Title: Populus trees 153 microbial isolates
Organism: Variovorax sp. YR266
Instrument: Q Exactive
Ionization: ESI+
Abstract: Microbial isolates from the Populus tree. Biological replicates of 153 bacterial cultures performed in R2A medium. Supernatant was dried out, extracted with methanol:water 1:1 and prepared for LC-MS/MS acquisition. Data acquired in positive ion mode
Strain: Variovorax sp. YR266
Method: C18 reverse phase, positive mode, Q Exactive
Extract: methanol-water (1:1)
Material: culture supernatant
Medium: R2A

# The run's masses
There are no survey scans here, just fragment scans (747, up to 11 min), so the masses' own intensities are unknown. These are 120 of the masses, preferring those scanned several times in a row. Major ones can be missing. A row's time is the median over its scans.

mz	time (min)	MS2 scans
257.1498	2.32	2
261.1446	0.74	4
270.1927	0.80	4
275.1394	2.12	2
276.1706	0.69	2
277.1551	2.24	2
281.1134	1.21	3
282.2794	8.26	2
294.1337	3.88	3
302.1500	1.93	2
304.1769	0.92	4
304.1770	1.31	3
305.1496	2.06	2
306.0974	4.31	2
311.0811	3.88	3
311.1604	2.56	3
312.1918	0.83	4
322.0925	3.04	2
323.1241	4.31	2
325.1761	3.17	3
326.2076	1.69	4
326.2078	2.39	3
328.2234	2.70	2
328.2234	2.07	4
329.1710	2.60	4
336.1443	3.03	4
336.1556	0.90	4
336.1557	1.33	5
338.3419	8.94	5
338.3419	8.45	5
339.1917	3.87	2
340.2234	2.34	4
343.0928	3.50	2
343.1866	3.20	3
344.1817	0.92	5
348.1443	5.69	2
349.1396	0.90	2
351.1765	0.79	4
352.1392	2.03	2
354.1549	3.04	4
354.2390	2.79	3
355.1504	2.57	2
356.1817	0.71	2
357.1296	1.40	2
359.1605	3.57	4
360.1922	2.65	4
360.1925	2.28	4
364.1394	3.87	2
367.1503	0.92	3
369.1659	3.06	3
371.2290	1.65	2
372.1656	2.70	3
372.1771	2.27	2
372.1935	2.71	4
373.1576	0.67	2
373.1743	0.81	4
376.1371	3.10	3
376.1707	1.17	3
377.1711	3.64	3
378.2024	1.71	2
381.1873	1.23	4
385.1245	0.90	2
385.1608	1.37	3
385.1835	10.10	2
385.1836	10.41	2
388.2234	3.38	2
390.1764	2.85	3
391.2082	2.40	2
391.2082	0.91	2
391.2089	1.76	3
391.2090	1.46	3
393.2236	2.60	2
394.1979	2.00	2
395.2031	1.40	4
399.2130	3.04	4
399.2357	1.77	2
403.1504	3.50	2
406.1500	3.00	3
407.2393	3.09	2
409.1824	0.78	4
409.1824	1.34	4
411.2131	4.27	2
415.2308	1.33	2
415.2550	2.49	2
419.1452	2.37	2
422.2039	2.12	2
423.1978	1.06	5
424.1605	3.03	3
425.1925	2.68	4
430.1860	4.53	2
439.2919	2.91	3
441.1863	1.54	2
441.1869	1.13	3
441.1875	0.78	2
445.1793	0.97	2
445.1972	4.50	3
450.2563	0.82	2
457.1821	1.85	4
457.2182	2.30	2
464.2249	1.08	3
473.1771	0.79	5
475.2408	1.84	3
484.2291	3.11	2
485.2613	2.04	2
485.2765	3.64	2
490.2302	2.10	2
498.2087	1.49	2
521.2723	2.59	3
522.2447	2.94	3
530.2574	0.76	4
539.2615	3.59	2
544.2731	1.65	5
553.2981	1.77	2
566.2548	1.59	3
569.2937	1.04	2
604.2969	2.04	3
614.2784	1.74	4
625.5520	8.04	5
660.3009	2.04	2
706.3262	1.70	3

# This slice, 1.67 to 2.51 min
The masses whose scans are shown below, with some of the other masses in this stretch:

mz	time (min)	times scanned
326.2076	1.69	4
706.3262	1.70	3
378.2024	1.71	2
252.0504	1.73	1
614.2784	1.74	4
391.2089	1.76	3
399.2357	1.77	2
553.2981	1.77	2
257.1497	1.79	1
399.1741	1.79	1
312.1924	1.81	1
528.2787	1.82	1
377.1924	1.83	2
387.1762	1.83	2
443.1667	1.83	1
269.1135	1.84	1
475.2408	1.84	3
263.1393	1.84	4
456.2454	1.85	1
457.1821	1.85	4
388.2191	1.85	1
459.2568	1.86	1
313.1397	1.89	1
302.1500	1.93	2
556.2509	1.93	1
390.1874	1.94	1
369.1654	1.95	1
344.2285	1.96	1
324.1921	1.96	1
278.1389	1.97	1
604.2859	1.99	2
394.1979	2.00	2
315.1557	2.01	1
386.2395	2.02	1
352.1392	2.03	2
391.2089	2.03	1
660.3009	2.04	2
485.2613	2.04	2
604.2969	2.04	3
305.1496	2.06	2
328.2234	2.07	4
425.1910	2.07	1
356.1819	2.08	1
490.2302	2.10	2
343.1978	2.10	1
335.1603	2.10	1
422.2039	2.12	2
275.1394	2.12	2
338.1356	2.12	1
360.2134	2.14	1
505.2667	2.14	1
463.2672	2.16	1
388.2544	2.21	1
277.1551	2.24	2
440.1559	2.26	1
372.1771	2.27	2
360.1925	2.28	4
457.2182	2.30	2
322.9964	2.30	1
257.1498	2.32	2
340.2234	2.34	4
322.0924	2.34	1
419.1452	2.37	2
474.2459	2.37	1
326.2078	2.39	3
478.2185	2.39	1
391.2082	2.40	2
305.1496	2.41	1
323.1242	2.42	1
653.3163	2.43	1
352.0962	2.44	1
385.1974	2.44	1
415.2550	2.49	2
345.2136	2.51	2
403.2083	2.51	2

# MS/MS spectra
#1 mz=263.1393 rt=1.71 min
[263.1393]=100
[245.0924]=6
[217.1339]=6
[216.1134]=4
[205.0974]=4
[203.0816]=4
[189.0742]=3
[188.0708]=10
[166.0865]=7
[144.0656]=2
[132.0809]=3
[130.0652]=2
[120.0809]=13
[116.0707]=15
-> Best ion formula, uncertain: C14H19N2O3+. May be an in-source fragment. (p = 0.84).
Peak assignments: 116.0707 C5H10NO2+ (loss of C9H9NO); 130.0652 C9H8N+ (loss of C5H11NO3); 132.0809 C9H10N+ (loss of C5H9NO3); 144.0656 C6H10NO3+ (loss of C8H9N); 166.0865 C9H12NO2+ (loss of C5H7NO); 188.0708 C11H10NO2+ (loss of C3H9NO); 203.0816 C11H11N2O2+ (loss of C3H8O); 205.0974 C11H13N2O2+ (loss of C3H6O); 217.1339 C13H17N2O+ (loss of CH2O2); 263.1393 C14H19N2O3+ precursor

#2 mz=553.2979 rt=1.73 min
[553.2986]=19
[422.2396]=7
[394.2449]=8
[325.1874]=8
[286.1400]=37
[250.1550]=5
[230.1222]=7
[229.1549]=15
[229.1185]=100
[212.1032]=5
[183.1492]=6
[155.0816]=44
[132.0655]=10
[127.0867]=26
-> C25H41N6O8+; most likely C25H40N6O8 as [M+H]+. No structure assigned. (p = 0.90).
Peak assignments: 127.0867 C6H11N2O+; 132.0655 C5H10NO3+; 155.0816 C7H11N2O2+; 183.1492 C10H19N2O+; 212.1032 C9H14N3O3+; 229.1185 C10H17N2O4+; 229.1549 C11H21N2O3+; 250.1550 C13H20N3O2+; 286.1400 C12H20N3O5+; 325.1874 C15H25N4O4+; 422.2396 C20H32N5O5+ (loss of C5H9NO3); 553.2986 C25H41N6O8+ precursor

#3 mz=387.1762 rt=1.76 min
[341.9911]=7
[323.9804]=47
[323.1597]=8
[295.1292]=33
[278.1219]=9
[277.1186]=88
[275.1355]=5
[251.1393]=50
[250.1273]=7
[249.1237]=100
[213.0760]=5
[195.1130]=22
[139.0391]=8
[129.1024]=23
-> Best ion formula, uncertain: C17H27N2O8+. (p = 0.56).
Peak assignments: 129.1024 C6H13N2O+; 139.0391 C7H7O3+; 195.1130 C10H15N2O2+ (loss of C7H12O6); 213.0760 C10H13O5+ (loss of C7H14N2O3); 249.1237 C13H17N2O3+ (loss of C4H10O5); 251.1393 C13H19N2O3+ (loss of C4H8O5); 277.1186 C14H17N2O4+; 295.1292 C14H19N2O5+ (loss of C3H8O3); 323.1597 C16H23N2O5+ (loss of CH2O2 + H2O)

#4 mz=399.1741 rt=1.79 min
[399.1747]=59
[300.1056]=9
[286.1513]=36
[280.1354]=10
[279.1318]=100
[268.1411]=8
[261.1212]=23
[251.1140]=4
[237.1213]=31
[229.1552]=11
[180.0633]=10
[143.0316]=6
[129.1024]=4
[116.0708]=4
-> C16H28N2NaO8+; most likely C16H28N2O8 as [M+Na]+. No structure assigned. (p = 0.89).
Peak assignments: 129.1024 C6H13N2O+; 143.0316 C4H8NaO4+; 180.0633 C7H11NNaO3+; 229.1552 C11H21N2O3+ (loss of C5H7NaO5); 237.1213 C10H18N2NaO3+ (loss of C6H10O5); 261.1212 C12H18N2NaO3+ (loss of C4H10O5); 279.1318 C12H20N2NaO4+ (loss of C4H8O4); 300.1056 C11H19NNaO7+ (loss of C5H9NO); 399.1747 C16H28N2NaO8+ precursor

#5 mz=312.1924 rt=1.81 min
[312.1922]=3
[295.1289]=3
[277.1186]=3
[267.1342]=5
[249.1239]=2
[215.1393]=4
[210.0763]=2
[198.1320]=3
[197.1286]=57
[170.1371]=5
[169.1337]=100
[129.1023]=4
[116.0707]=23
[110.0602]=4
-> Tentatively Pro-Val-Pro, CC(C)C(NC(=O)C1CCCN1)C(=O)N1CCCC1C(=O)O or a related isomer (C15H25N3O4, [M+H]+). (p = 0.52).
Peak assignments: 116.0707 C5H10NO2+ (loss of C10H16N2O2); 169.1337 C9H17N2O+ (loss of C6H9NO3); 197.1286 C10H17N2O2+ (loss of C5H9NO2); 267.1342 C13H19N2O4+ (loss of C2H7N); 312.1922 C15H26N3O4+ precursor
Possible structures for C15H25N3O4 [M+H]+ (probability): Pro-Val-Pro, CC(C)C(NC(=O)C1CCCN1)C(=O)N1CCCC1C(=O)O (0.29); Val-pro-pro, CC(C)C(N)C(=O)N1CCCC1C(=O)N1CCCC1C(=O)O (0.11); other (0.60)

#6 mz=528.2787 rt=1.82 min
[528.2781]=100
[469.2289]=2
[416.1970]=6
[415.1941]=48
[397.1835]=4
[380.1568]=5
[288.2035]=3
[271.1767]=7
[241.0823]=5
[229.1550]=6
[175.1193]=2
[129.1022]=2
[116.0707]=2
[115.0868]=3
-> C22H38N7O8+; most likely C22H37N7O8 as [M+H]+. No structure assigned. (p = 0.77).
Peak assignments: 115.0868 C5H11N2O+; 129.1022 C6H13N2O+; 175.1193 C6H15N4O2+; 229.1550 C11H21N2O3+; 241.0823 C10H13N2O5+; 271.1767 C12H23N4O3+; 288.2035 C12H26N5O3+; 380.1568 C16H22N5O6+ (loss of C6H16N2O2); 397.1835 C16H25N6O6+ (loss of C6H13NO2); 415.1941 C16H27N6O7+ (loss of C6H11NO); 528.2781 C22H38N7O8+ precursor

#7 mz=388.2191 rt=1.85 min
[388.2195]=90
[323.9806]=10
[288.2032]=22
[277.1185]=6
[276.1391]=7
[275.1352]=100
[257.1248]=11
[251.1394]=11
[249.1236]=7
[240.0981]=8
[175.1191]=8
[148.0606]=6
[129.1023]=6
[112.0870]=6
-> Best ion formula, uncertain: C16H30N5O6+. This scan alone may not settle the call. (p = 0.69).
Peak assignments: 112.0870 C5H10N3+; 129.1023 C6H13N2O+; 148.0606 C5H10NO4+; 175.1191 C6H15N4O2+; 240.0981 C10H14N3O4+ (loss of C6H16N2O2); 249.1236 C13H17N2O3+; 251.1394 C13H19N2O3+ (loss of C3H11N3O3); 257.1248 C10H17N4O4+ (loss of C6H13NO2); 275.1352 C10H19N4O5+ (loss of C6H11NO); 277.1185 C14H17N2O4+; 288.2032 C12H26N5O3+ (loss of C4H4O3); 388.2195 C16H30N5O6+ precursor

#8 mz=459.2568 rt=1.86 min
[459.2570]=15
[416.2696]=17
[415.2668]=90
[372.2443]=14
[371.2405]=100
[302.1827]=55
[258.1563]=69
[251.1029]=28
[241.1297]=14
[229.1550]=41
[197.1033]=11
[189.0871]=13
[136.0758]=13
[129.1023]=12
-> Mass differences fit CO2 to 415.2668. Small ions: 136.0758 C8H10NO+, 129.1023 C6H13N2O+. Candidate ion formulas, none certain: C19H35N6O7+ 0.32. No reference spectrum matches.

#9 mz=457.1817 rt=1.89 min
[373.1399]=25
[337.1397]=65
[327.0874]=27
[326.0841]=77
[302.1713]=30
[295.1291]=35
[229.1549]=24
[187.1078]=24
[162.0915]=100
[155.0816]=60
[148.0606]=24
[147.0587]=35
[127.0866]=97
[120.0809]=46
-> C20H29N2O10+; most likely C20H28N2O10 as [M+H]+. No structure assigned. This scan alone may not settle the call. (p = 0.78).
Peak assignments: 127.0866 C6H11N2O+; 148.0606 C5H10NO4+; 155.0816 C7H11N2O2+; 162.0915 C10H12NO+; 187.1078 C8H15N2O3+; 229.1549 C11H21N2O3+; 295.1291 C14H19N2O5+ (loss of C6H10O5); 337.1397 C16H21N2O6+ (loss of C4H8O4); 373.1399 C19H21N2O6+

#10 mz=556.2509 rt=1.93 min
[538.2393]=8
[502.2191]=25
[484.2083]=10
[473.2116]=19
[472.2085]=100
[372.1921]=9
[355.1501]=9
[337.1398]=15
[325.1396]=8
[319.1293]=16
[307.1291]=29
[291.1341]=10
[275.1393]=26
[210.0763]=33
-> Mass differences fit 3 H2O to 502.2191. Candidate ion formulas, none certain: C25H38N3O11+ 0.22. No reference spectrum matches.

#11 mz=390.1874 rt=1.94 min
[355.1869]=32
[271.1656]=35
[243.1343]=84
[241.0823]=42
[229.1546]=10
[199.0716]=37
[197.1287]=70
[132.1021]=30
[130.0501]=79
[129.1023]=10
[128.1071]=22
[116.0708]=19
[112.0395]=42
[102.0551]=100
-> C16H28N3O8+; most likely C16H27N3O8 as [M+H]+. No structure assigned. (p = 0.97).
Peak assignments: 102.0551 C4H8NO2+; 112.0395 C5H6NO2+; 116.0708 C5H10NO2+; 128.1071 C7H14NO+; 129.1023 C6H13N2O+; 130.0501 C5H8NO3+; 132.1021 C6H14NO2+; 197.1287 C10H17N2O2+ (loss of C6H11NO6); 199.0716 C8H11N2O4+ (loss of C8H17NO4); 229.1546 C11H21N2O3+ (loss of C5H7NO5); 241.0823 C10H13N2O5+ (loss of C6H15NO3); 243.1343 C11H19N2O4+ (loss of C5H9NO4); 271.1656 C13H23N2O4+ (loss of C3H5NO4)

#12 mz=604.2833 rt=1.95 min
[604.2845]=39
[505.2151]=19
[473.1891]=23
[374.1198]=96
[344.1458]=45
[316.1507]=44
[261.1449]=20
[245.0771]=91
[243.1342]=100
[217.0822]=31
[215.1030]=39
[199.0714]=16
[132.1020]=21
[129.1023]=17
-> C25H42N5O12+; most likely C25H41N5O12 as [M+H]+. No structure assigned. (p = 1.00).
Peak assignments: 129.1023 C6H13N2O+; 132.1020 C6H14NO2+; 199.0714 C8H11N2O4+; 215.1030 C9H15N2O4+; 217.0822 C8H13N2O5+; 243.1342 C11H19N2O4+; 245.0771 C9H13N2O6+; 261.1449 C11H21N2O5+; 316.1507 C13H22N3O6+; 344.1458 C14H22N3O7+; 374.1198 C14H20N3O9+; 473.1891 C19H29N4O10+ (loss of C6H13NO2); 505.2151 C20H33N4O11+ (loss of C5H9NO); 604.2845 C25H42N5O12+ precursor

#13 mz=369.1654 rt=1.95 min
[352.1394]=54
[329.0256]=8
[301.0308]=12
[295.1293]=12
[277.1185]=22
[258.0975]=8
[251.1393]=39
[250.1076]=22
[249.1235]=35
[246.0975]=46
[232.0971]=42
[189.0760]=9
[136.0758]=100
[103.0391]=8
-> C17H25N2O7+; most likely C17H24N2O7 as [M+H]+. No structure assigned. (p = 0.83).
Peak assignments: 103.0391 C4H7O3+; 136.0758 C8H10NO+; 189.0760 C8H13O5+ (loss of C9H12N2O2); 232.0971 C13H14NO3+ (loss of C4H11NO4); 246.0975 C10H16NO6+ (loss of C7H9NO); 249.1235 C13H17N2O3+ (loss of C4H8O4); 250.1076 C13H16NO4+ (loss of C4H9NO3); 251.1393 C13H19N2O3+ (loss of C4H6O4); 258.0975 C11H16NO6+ (loss of C6H9NO); 277.1185 C14H17N2O4+ (loss of C3H8O3); 295.1293 C14H19N2O5+ (loss of C3H6O2); 352.1394 C17H22NO7+ (loss of NH3)

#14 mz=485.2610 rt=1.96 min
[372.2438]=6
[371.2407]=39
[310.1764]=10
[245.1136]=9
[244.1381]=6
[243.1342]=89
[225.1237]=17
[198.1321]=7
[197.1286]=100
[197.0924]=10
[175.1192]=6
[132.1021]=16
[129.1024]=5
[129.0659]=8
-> Ion formula C22H37N4O8+; adduct and structure open. (p = 0.98).
Peak assignments: 129.0659 C5H9N2O2+; 129.1024 C6H13N2O+; 132.1021 C6H14NO2+; 175.1192 C6H15N4O2+; 197.0924 C9H13N2O3+; 197.1286 C10H17N2O2+; 225.1237 C11H17N2O3+; 243.1342 C11H19N2O4+; 245.1136 C10H17N2O5+; 310.1764 C15H24N3O4+ (loss of C7H13NO4); 371.2407 C18H33N3O5+•

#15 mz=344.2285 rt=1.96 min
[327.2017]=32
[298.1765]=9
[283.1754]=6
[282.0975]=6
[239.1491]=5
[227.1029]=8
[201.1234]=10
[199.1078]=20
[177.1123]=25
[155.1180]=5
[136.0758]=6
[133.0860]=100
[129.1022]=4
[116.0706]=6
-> Likely heptaethylene glycol, OCCOCCOCCOCCOCCOCCOCCO (C14H30O8, [M+NH4]+). (p = 0.78).
Peak assignments: 133.0860 C6H13O3+; 177.1123 C8H17O4+; 239.1491 C10H23O6+ (loss of C4H11NO2); 283.1754 C12H27O7+ (loss of C2H7NO); 327.2017 C14H31O8+ (loss of NH3)
Possible structures for C14H30O8 [M+NH4]+ (probability): heptaethylene glycol, OCCOCCOCCOCCOCCOCCOCCO (0.78); other (0.22)

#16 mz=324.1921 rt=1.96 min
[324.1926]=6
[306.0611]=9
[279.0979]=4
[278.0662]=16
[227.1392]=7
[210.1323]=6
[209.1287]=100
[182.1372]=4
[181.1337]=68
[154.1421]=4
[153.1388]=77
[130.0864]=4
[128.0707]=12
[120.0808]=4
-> C16H26N3O4+; most likely C16H25N3O4 as [M+H]+. No structure assigned. (p = 0.96).
Peak assignments: 128.0707 C6H10NO2+ (loss of C10H16N2O2); 153.1388 C9H17N2+ (loss of C7H9NO4); 181.1337 C10H17N2O+ (loss of C6H9NO3); 209.1287 C11H17N2O2+ (loss of C5H9NO2); 227.1392 C11H19N2O3+ (loss of C5H7NO); 324.1926 C16H26N3O4+ precursor

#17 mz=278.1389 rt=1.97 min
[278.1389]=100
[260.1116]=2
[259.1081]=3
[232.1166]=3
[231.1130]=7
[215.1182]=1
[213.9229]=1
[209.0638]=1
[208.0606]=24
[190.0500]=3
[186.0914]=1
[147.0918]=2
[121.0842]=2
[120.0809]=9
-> Best ion formula, uncertain: C15H20NO4+. Another ion of the same compound would help confirm this. (p = 0.80).
Peak assignments: 186.0914 C12H12NO+ (loss of C3H8O3); 190.0500 C10H8NO3+ (loss of C5H12O); 208.0606 C10H10NO4+ (loss of C5H10); 278.1389 C15H20NO4+ precursor

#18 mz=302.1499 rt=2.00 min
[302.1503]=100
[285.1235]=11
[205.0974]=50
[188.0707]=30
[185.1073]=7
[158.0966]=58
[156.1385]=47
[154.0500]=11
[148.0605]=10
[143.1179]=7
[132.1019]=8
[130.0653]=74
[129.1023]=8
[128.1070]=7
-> C16H20N3O3+; most likely C16H19N3O3 as [M+H]+. No structure assigned. (p = 0.94).
Peak assignments: 128.1070 C7H14NO+ (loss of C9H6N2O2); 129.1023 C6H13N2O+ (loss of C10H7NO2); 130.0653 C9H8N+ (loss of C7H12N2O3); 132.1019 C6H14NO2+ (loss of C10H6N2O); 143.1179 C7H15N2O+ (loss of C9H5NO2); 154.0500 C7H8NO3+ (loss of C9H12N2); 158.0966 C11H12N+ (loss of C5H8N2O3); 185.1073 C12H13N2+ (loss of C4H7NO3); 188.0707 C11H10NO2+ (loss of C5H10N2O); 205.0974 C11H13N2O2+ (loss of C5H7NO); 285.1235 C16H17N2O3+ (loss of NH3); 302.1503 C16H20N3O3+ precursor

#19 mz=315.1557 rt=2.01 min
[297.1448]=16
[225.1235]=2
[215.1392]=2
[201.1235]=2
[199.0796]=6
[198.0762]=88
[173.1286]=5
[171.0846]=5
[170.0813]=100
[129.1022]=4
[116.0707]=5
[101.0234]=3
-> C14H23N2O6+; most likely C14H22N2O6 as [M+H]+. No structure assigned. (p = 0.99).
Peak assignments: 116.0707 C5H10NO2+ (loss of C9H13NO4); 170.0813 C8H12NO3+ (loss of C6H11NO3); 173.1286 C8H17N2O2+ (loss of C6H6O4); 198.0762 C9H12NO4+ (loss of C5H11NO2); 297.1448 C14H21N2O5+ (loss of H2O)
Possible structures for C14H22N2O6 [M+H]+ (probability): CC(C)C(NC(=O)C1CCCN1C(=O)CCC(=O)O)C(=O)O (in silico) (0.21); other (0.79)

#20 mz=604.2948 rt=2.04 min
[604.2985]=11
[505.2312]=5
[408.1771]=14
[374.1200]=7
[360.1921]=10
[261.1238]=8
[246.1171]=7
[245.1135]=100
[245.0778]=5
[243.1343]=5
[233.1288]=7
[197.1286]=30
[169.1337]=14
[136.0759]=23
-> C29H42N5O9+; most likely C29H41N5O9 as [M+H]+. No structure assigned. (p = 0.99).
Peak assignments: 136.0759 C8H10NO+; 169.1337 C9H17N2O+; 197.1286 C10H17N2O2+; 233.1288 C13H17N2O2+; 243.1343 C11H19N2O4+; 245.0778 C9H13N2O6+; 245.1135 C10H17N2O5+; 261.1238 C14H17N2O3+; 360.1921 C19H26N3O4+; 374.1200 C14H20N3O9+; 408.1771 C19H26N3O7+ (loss of C10H16N2O2); 604.2985 C29H42N5O9+ precursor
Possible structures for C29H41N5O9 [M+H]+ (probability): CC(C)C(N)C(=O)N1CCCC1C(=O)NC(Cc1ccc(O)cc1)C(=O)N1CCCC1C(=O)NC(CCC(=O)O)C(=O)O (in silico) (0.22); other (0.78)

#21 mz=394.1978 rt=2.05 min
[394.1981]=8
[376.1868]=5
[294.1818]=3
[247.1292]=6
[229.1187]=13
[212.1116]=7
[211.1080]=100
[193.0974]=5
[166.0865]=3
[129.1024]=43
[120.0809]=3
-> C19H28N3O6+; most likely C19H27N3O6 as [M+H]+. No structure assigned. (p = 1.00).
Peak assignments: 129.1024 C6H13N2O+; 193.0974 C10H13N2O2+; 211.1080 C10H15N2O3+ (loss of C9H13NO3); 229.1187 C10H17N2O4+ (loss of C9H11NO2); 247.1292 C10H19N2O5+ (loss of C9H9NO); 376.1868 C19H26N3O5+ (loss of H2O); 394.1981 C19H28N3O6+ precursor
Possible structures for C19H27N3O6 [M+H]+ (probability): NCCCCC(NC(=O)CCC(=O)O)C(=O)NC(Cc1ccccc1)C(=O)O (in silico) (0.21); other (0.79)

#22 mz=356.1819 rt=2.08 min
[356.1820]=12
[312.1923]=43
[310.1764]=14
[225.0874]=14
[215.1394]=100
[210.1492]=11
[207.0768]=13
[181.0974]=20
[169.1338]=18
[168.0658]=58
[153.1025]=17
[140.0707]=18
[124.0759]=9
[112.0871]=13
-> C16H26N3O6+; most likely C16H25N3O6 as [M+H]+. No structure assigned. (p = 0.86).
Peak assignments: 112.0871 C5H10N3+; 124.0759 C7H10NO+; 140.0707 C7H10NO2+; 153.1025 C8H13N2O+; 168.0658 C8H10NO3+ (loss of C8H16N2O3); 169.1338 C9H17N2O+ (loss of C7H9NO5); 181.0974 C9H13N2O2+ (loss of C7H13NO4); 207.0768 C10H11N2O3+ (loss of C6H15NO3); 210.1492 C12H20NO2+ (loss of C4H6N2O4); 215.1394 C10H19N2O3+ (loss of C6H7NO3); 225.0874 C10H13N2O4+ (loss of C6H13NO2); 310.1764 C15H24N3O4+ (loss of CH2O2); 312.1923 C15H26N3O4+ (loss of CO2); 356.1820 C16H26N3O6+ precursor

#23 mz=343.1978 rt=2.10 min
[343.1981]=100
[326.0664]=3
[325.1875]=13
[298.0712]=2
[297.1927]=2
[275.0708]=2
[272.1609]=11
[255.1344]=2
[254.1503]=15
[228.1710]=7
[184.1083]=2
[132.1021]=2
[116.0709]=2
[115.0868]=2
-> Best ion formula, uncertain: C15H27N4O5+. (p = 0.81).
Peak assignments: 115.0868 C5H11N2O+; 116.0709 C5H10NO2+; 132.1021 C6H14NO2+; 184.1083 C8H14N3O2+ (loss of C7H13NO3); 228.1710 C11H22N3O2+ (loss of C4H5NO3); 254.1503 C12H20N3O3+ (loss of C3H7NO2); 255.1344 C12H19N2O4+ (loss of C3H8N2O); 272.1609 C12H22N3O4+ (loss of C3H5NO); 297.1927 C14H25N4O3+ (loss of CH2O2); 325.1875 C15H25N4O4+ (loss of H2O); 343.1981 C15H27N4O5+ precursor

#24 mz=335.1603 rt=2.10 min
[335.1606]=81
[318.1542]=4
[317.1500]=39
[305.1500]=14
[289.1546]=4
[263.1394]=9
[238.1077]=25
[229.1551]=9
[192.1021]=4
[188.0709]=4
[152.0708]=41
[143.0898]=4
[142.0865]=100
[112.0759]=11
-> C17H23N2O5+; most likely C17H22N2O5 as [M+H]+. No structure assigned. (p = 0.99).
Peak assignments: 112.0759 C6H10NO+; 142.0865 C7H12NO2+ (loss of C10H11NO3); 152.0708 C8H10NO2+ (loss of C9H13NO3); 188.0709 C11H10NO2+ (loss of C6H13NO3); 192.1021 C11H14NO2+ (loss of C6H9NO3); 238.1077 C12H16NO4+ (loss of C5H7NO); 263.1394 C14H19N2O3+ (loss of C3H4O2); 289.1546 C16H21N2O3+ (loss of CH2O2); 305.1500 C16H21N2O4+ (loss of CH2O); 317.1500 C17H21N2O4+ (loss of H2O); 335.1606 C17H23N2O5+ precursor

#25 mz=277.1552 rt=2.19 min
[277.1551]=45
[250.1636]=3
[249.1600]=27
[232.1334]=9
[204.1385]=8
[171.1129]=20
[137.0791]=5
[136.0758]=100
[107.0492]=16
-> C15H20N2O3, [M+H]+: Cyclo(Tyr-Leu) or an isomer (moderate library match). CC(C)CC1NC(=O)C(Cc2ccc(O)cc2)NC1=O.
Peak assignments: 107.0492 C7H7O+ (loss of C8H14N2O2); 136.0758 C8H10NO+ (loss of C7H11NO2); 171.1129 C8H15N2O2+ (loss of C7H6O); 232.1334 C14H18NO2+ (loss of CH3NO); 249.1600 C14H21N2O2+ (loss of CO); 277.1551 C15H21N2O3+ precursor

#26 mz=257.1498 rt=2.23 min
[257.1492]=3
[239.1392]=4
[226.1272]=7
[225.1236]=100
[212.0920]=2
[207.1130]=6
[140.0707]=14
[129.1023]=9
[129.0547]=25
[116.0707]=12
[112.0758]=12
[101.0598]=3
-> C12H21N2O4+; most likely C12H20N2O4 as [M+H]+. No structure assigned. (p = 0.90).
Peak assignments: 112.0758 C6H10NO+ (loss of C6H11NO3); 116.0707 C5H10NO2+ (loss of C7H11NO2); 129.0547 C6H9O3+ (loss of C6H12N2O); 129.1023 C6H13N2O+ (loss of C6H8O3); 140.0707 C7H10NO2+ (loss of C5H11NO2); 207.1130 C11H15N2O2+; 225.1236 C11H17N2O3+ (loss of CH4O); 239.1392 C12H19N2O3+ (loss of H2O); 257.1492 C12H21N2O4+ precursor

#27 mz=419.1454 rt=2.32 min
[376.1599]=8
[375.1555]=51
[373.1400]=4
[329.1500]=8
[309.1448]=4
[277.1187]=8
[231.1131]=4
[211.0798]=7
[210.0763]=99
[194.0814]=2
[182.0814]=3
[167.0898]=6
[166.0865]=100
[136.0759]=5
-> Best ion formula, uncertain: C20H23N2O8+. (p = 0.55).
Peak assignments: 136.0759 C8H10NO+; 166.0865 C9H12NO2+; 210.0763 C10H12NO4+; 231.1131 C13H15N2O2+ (loss of C7H8O6); 277.1187 C14H17N2O4+ (loss of C6H6O4); 329.1500 C18H21N2O4+ (loss of C2H2O4); 373.1400 C19H21N2O6+ (loss of CH2O2); 375.1555 C19H23N2O6+ (loss of CO2)

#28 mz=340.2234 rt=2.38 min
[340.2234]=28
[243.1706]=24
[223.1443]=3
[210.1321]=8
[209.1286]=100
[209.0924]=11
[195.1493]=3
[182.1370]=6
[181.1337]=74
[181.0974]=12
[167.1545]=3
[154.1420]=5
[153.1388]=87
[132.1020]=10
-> C17H30N3O4+; most likely C17H29N3O4 as [M+H]+. No structure assigned. (p = 0.98).
Peak assignments: 132.1020 C6H14NO2+; 153.1388 C9H17N2+ (loss of C8H13NO4); 181.0974 C9H13N2O2+ (loss of C8H17NO2); 181.1337 C10H17N2O+ (loss of C7H13NO3); 209.0924 C10H13N2O3+ (loss of C7H17NO); 209.1286 C11H17N2O2+ (loss of C6H13NO2); 243.1706 C12H23N2O3+ (loss of C5H7NO); 340.2234 C17H30N3O4+ precursor

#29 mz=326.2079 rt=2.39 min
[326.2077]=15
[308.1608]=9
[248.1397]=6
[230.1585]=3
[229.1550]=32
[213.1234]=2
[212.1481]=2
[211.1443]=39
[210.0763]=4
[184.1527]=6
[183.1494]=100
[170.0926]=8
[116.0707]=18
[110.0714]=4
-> C16H28N3O4+; most likely C16H27N3O4 as [M+H]+. No structure assigned. (p = 0.97).
Peak assignments: 110.0714 C5H8N3+; 116.0707 C5H10NO2+; 170.0926 C7H12N3O2+ (loss of C9H16O2); 183.1494 C10H19N2O+ (loss of C6H9NO3); 211.1443 C11H19N2O2+ (loss of C5H9NO2); 229.1550 C11H21N2O3+ (loss of C5H7NO); 248.1397 C13H18N3O2+; 326.2077 C16H28N3O4+ precursor
Possible structures for C16H27N3O4 [M+H]+ (probability): Pro-Ile-Pro, CCC(C)C(NC(=O)C1CCCN1)C(=O)N1CCCC1C(=O)O (0.47); Pro-Leu-Pro, CC(C)CC(NC(=O)C1CCCN1)C(=O)N1CCCC1C(=O)O (0.14); other (0.39)

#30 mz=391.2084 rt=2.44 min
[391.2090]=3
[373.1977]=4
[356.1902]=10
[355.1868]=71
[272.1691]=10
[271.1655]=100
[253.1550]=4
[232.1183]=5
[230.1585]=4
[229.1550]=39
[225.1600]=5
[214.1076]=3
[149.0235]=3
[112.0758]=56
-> C17H31N2O8+; most likely C17H30N2O8 as [M+H]+. No structure assigned. (p = 0.93).
Peak assignments: 112.0758 C6H10NO+; 225.1600 C12H21N2O2+ (loss of C5H10O6); 229.1550 C11H21N2O3+ (loss of C6H10O5); 232.1183 C10H18NO5+ (loss of C7H13NO3); 271.1655 C13H23N2O4+ (loss of C4H8O4); 355.1868 C17H27N2O6+ (loss of 2 H2O); 391.2090 C17H31N2O8+ precursor

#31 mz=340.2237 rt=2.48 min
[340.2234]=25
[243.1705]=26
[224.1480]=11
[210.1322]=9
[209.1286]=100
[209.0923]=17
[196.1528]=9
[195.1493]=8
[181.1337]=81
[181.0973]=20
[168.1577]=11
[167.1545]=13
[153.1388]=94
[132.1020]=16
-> C17H30N3O4+; most likely C17H29N3O4 as [M+H]+. No structure assigned. (p = 0.96).
Peak assignments: 132.1020 C6H14NO2+; 153.1388 C9H17N2+ (loss of C8H13NO4); 167.1545 C10H19N2+ (loss of C7H11NO4); 181.0973 C9H13N2O2+ (loss of C8H17NO2); 181.1337 C10H17N2O+ (loss of C7H13NO3); 195.1493 C11H19N2O+ (loss of C6H11NO3); 209.0923 C10H13N2O3+ (loss of C7H17NO); 209.1286 C11H17N2O2+ (loss of C6H13NO2); 243.1705 C12H23N2O3+ (loss of C5H7NO); 340.2234 C17H30N3O4+ precursor

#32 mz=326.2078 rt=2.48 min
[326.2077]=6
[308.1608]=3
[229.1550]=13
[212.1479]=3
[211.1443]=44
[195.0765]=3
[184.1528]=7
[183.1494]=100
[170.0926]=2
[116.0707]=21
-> C16H28N3O4+; most likely C16H27N3O4 as [M+H]+. No structure assigned. (p = 0.98).
Peak assignments: 116.0707 C5H10NO2+; 183.1494 C10H19N2O+ (loss of C6H9NO3); 211.1443 C11H19N2O2+ (loss of C5H9NO2); 229.1550 C11H21N2O3+ (loss of C5H7NO); 326.2077 C16H28N3O4+ precursor
Possible structures for C16H27N3O4 [M+H]+ (probability): Pro-Ile-Pro, CCC(C)C(NC(=O)C1CCCN1)C(=O)N1CCCC1C(=O)O (0.47); Pro-Leu-Pro, CC(C)CC(NC(=O)C1CCCN1)C(=O)N1CCCC1C(=O)O (0.14); other (0.39)

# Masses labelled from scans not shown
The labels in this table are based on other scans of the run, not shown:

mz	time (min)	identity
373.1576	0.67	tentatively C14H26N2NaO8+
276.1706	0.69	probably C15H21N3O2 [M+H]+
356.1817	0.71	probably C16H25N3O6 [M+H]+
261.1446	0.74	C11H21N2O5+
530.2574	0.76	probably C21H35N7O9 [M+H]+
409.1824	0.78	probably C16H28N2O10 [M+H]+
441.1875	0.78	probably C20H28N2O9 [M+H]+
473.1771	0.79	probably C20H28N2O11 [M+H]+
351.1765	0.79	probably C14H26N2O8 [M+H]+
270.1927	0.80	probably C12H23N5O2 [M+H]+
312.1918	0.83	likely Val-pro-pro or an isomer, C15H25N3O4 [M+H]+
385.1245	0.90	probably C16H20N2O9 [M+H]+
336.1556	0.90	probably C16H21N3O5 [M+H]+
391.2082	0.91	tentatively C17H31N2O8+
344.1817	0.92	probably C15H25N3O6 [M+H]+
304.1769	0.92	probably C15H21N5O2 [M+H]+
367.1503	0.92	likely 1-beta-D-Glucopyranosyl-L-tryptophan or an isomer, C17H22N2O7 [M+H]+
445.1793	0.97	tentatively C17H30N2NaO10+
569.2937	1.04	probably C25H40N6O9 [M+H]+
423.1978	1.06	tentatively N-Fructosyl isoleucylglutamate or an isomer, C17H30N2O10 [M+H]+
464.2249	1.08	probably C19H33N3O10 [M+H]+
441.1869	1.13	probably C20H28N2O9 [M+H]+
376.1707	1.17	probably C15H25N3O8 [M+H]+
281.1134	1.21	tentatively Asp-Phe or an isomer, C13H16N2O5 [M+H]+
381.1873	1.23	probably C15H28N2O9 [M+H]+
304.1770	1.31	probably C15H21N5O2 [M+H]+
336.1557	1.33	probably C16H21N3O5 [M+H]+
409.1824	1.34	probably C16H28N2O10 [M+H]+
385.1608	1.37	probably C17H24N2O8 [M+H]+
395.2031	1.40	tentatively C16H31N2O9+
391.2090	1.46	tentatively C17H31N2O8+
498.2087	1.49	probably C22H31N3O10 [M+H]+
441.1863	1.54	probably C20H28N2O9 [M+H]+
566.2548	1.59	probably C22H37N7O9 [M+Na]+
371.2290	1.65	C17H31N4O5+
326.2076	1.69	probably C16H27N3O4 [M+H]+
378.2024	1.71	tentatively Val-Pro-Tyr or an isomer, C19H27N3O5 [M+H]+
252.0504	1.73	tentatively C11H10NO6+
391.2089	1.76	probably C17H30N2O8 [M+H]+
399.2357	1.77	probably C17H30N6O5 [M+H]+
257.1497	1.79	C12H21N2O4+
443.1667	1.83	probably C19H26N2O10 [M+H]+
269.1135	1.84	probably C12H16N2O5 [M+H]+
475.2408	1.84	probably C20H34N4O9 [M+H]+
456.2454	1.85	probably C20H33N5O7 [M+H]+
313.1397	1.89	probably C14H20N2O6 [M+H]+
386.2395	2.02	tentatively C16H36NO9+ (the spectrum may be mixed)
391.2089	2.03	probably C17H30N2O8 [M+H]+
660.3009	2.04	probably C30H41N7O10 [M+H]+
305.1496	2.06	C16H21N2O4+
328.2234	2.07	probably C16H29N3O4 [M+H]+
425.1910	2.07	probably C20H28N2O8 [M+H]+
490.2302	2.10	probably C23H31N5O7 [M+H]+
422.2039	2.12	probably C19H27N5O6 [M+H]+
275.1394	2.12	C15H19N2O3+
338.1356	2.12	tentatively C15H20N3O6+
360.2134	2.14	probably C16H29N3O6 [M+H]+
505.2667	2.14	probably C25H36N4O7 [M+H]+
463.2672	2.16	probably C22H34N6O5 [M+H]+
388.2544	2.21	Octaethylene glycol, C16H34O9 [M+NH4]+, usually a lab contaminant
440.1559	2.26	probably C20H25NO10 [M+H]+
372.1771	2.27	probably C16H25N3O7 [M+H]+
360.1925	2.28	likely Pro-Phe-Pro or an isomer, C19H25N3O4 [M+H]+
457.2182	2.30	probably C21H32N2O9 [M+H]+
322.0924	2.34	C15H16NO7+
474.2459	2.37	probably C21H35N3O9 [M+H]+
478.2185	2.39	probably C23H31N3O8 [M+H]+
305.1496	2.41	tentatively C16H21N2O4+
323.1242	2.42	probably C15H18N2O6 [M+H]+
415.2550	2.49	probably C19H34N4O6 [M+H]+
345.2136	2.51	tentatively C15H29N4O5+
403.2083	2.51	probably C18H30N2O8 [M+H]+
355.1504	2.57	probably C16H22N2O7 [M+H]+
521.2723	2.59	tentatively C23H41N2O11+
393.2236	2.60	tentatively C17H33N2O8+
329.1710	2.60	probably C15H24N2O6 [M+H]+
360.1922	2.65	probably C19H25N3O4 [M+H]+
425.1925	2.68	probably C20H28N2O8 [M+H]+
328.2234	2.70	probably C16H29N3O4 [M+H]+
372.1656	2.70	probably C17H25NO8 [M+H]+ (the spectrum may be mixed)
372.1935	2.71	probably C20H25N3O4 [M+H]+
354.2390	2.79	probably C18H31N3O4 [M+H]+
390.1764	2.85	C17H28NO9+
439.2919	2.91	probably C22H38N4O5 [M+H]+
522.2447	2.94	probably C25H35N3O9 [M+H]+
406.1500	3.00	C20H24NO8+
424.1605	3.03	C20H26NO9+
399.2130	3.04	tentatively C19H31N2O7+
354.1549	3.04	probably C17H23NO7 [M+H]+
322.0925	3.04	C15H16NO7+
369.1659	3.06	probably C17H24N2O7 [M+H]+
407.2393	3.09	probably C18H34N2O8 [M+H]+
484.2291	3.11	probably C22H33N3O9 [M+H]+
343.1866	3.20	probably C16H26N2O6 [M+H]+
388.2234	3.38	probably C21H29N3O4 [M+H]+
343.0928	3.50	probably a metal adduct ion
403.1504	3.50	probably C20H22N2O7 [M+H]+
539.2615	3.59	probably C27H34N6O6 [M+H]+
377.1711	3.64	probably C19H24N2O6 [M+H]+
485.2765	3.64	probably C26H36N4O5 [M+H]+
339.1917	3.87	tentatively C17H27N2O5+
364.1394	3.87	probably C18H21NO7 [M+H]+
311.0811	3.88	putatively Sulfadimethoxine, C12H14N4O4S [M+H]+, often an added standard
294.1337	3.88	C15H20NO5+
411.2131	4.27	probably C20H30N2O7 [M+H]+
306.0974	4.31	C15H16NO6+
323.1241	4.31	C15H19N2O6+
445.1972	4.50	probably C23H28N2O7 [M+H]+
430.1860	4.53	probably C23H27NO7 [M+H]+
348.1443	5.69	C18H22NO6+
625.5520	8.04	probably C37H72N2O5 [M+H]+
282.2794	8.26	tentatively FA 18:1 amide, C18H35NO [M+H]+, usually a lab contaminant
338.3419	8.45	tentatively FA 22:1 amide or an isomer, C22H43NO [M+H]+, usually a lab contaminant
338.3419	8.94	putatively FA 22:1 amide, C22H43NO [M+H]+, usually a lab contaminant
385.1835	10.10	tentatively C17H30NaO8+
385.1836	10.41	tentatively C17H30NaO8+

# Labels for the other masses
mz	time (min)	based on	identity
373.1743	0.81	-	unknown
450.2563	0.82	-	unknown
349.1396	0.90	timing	probably [M+H-H2O]+ of the molecule that gives 367.1503 (likely 1-beta-D-Glucopyranosyl-L-tryptophan or an isomer)
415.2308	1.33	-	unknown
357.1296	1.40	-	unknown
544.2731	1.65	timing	probably [M+H]+ of the molecule that gives 566.2548 (C22H37N7O9)
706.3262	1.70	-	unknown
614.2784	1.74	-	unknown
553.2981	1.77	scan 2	probably C25H40N6O8 [M+H]+
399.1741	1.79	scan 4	probably C16H28N2O8 [M+Na]+
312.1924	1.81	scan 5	tentatively Pro-Val-Pro or an isomer, C15H25N3O4 [M+H]+
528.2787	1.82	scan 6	probably C22H37N7O8 [M+H]+
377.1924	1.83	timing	probably [M+H]+ of the molecule that gives 399.1741 (C16H28N2O8)
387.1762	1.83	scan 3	tentatively C17H27N2O8+
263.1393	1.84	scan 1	tentatively C14H19N2O3+
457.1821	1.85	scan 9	probably C20H28N2O10 [M+H]+
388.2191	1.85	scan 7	tentatively C16H30N5O6+
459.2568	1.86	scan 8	unknown
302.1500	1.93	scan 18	probably C16H19N3O3 [M+H]+
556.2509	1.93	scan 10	unknown
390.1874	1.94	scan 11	probably C16H27N3O8 [M+H]+
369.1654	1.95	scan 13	probably C17H24N2O7 [M+H]+
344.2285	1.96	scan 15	likely heptaethylene glycol, C14H30O8 [M+NH4]+, usually a lab contaminant
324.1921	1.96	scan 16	probably C16H25N3O4 [M+H]+
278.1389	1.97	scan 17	tentatively C15H20NO4+
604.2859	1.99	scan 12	probably C25H41N5O12 [M+H]+
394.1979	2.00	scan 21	probably C19H27N3O6 [M+H]+
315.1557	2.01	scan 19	probably C14H22N2O6 [M+H]+
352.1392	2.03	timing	probably [M+H-NH3]+ of the molecule that gives 369.1654 (C17H24N2O7)
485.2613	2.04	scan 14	C22H37N4O8+
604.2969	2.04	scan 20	probably C29H41N5O9 [M+H]+
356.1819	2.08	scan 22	probably C16H25N3O6 [M+H]+
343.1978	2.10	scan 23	tentatively C15H27N4O5+
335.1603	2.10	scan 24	probably C17H22N2O5 [M+H]+
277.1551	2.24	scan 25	tentatively Cyclo(Tyr-Leu) or an isomer, C15H20N2O3 [M+H]+
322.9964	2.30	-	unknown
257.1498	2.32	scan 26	probably C12H20N2O4 [M+H]+
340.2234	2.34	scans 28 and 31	probably C17H29N3O4 [M+H]+
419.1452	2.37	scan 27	tentatively C20H23N2O8+
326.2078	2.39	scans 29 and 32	probably C16H27N3O4 [M+H]+
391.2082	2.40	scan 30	probably C17H30N2O8 [M+H]+
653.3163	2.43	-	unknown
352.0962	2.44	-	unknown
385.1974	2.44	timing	probably [M+H-H2O]+ of the molecule that gives 403.2083 (C18H30N2O8)
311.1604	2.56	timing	probably [M+H-H2O]+ of the molecule that gives 329.1710 (C15H24N2O6)
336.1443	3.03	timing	probably [M+H-H2O]+ of the molecule that gives 354.1549 (C17H23NO7)
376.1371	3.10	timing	probably [M+Na]+ of the molecule that gives 354.1549 (C17H23NO7)
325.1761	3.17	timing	probably [M+H-H2O]+ of the molecule that gives 343.1866 (C16H26N2O6)
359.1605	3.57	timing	probably [M+H-H2O]+ of the molecule that gives 377.1711 (C19H24N2O6)

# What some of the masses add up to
- At 0.92 min, 2 masses probably come from one molecule, likely 1-beta-D-Glucopyranosyl-L-tryptophan or an isomer (C17H22N2O7): 367.1503 [M+H]+ and 349.1396 [M+H-H2O]+.
- At 1.59 min, 2 masses probably come from one molecule, C22H37N7O9: 566.2548 [M+Na]+ and 544.2731 [M+H]+.
- At 1.79 min, 2 masses probably come from one molecule, C16H28N2O8: 399.1741 [M+Na]+ and 377.1924 [M+H]+.
- At 1.95 min, 2 masses probably come from one molecule, C17H24N2O7: 369.1654 [M+H]+ and 352.1392 [M+H-NH3]+.
- At 2.51 min, 2 masses probably come from one molecule, C18H30N2O8: 403.2083 [M+H]+ and 385.1974 [M+H-H2O]+.
- At 2.60 min, 2 masses probably come from one molecule, C15H24N2O6: 329.1710 [M+H]+ and 311.1604 [M+H-H2O]+.
- At 3.04 min, 3 masses probably come from one molecule, C17H23NO7: 354.1549 [M+H]+, 376.1371 [M+Na]+ and 336.1443 [M+H-H2O]+.
- At 3.20 min, 2 masses probably come from one molecule, C16H26N2O6: 343.1866 [M+H]+ and 325.1761 [M+H-H2O]+.
- At 3.64 min, 2 masses probably come from one molecule, C19H24N2O6: 377.1711 [M+H]+ and 359.1605 [M+H-H2O]+.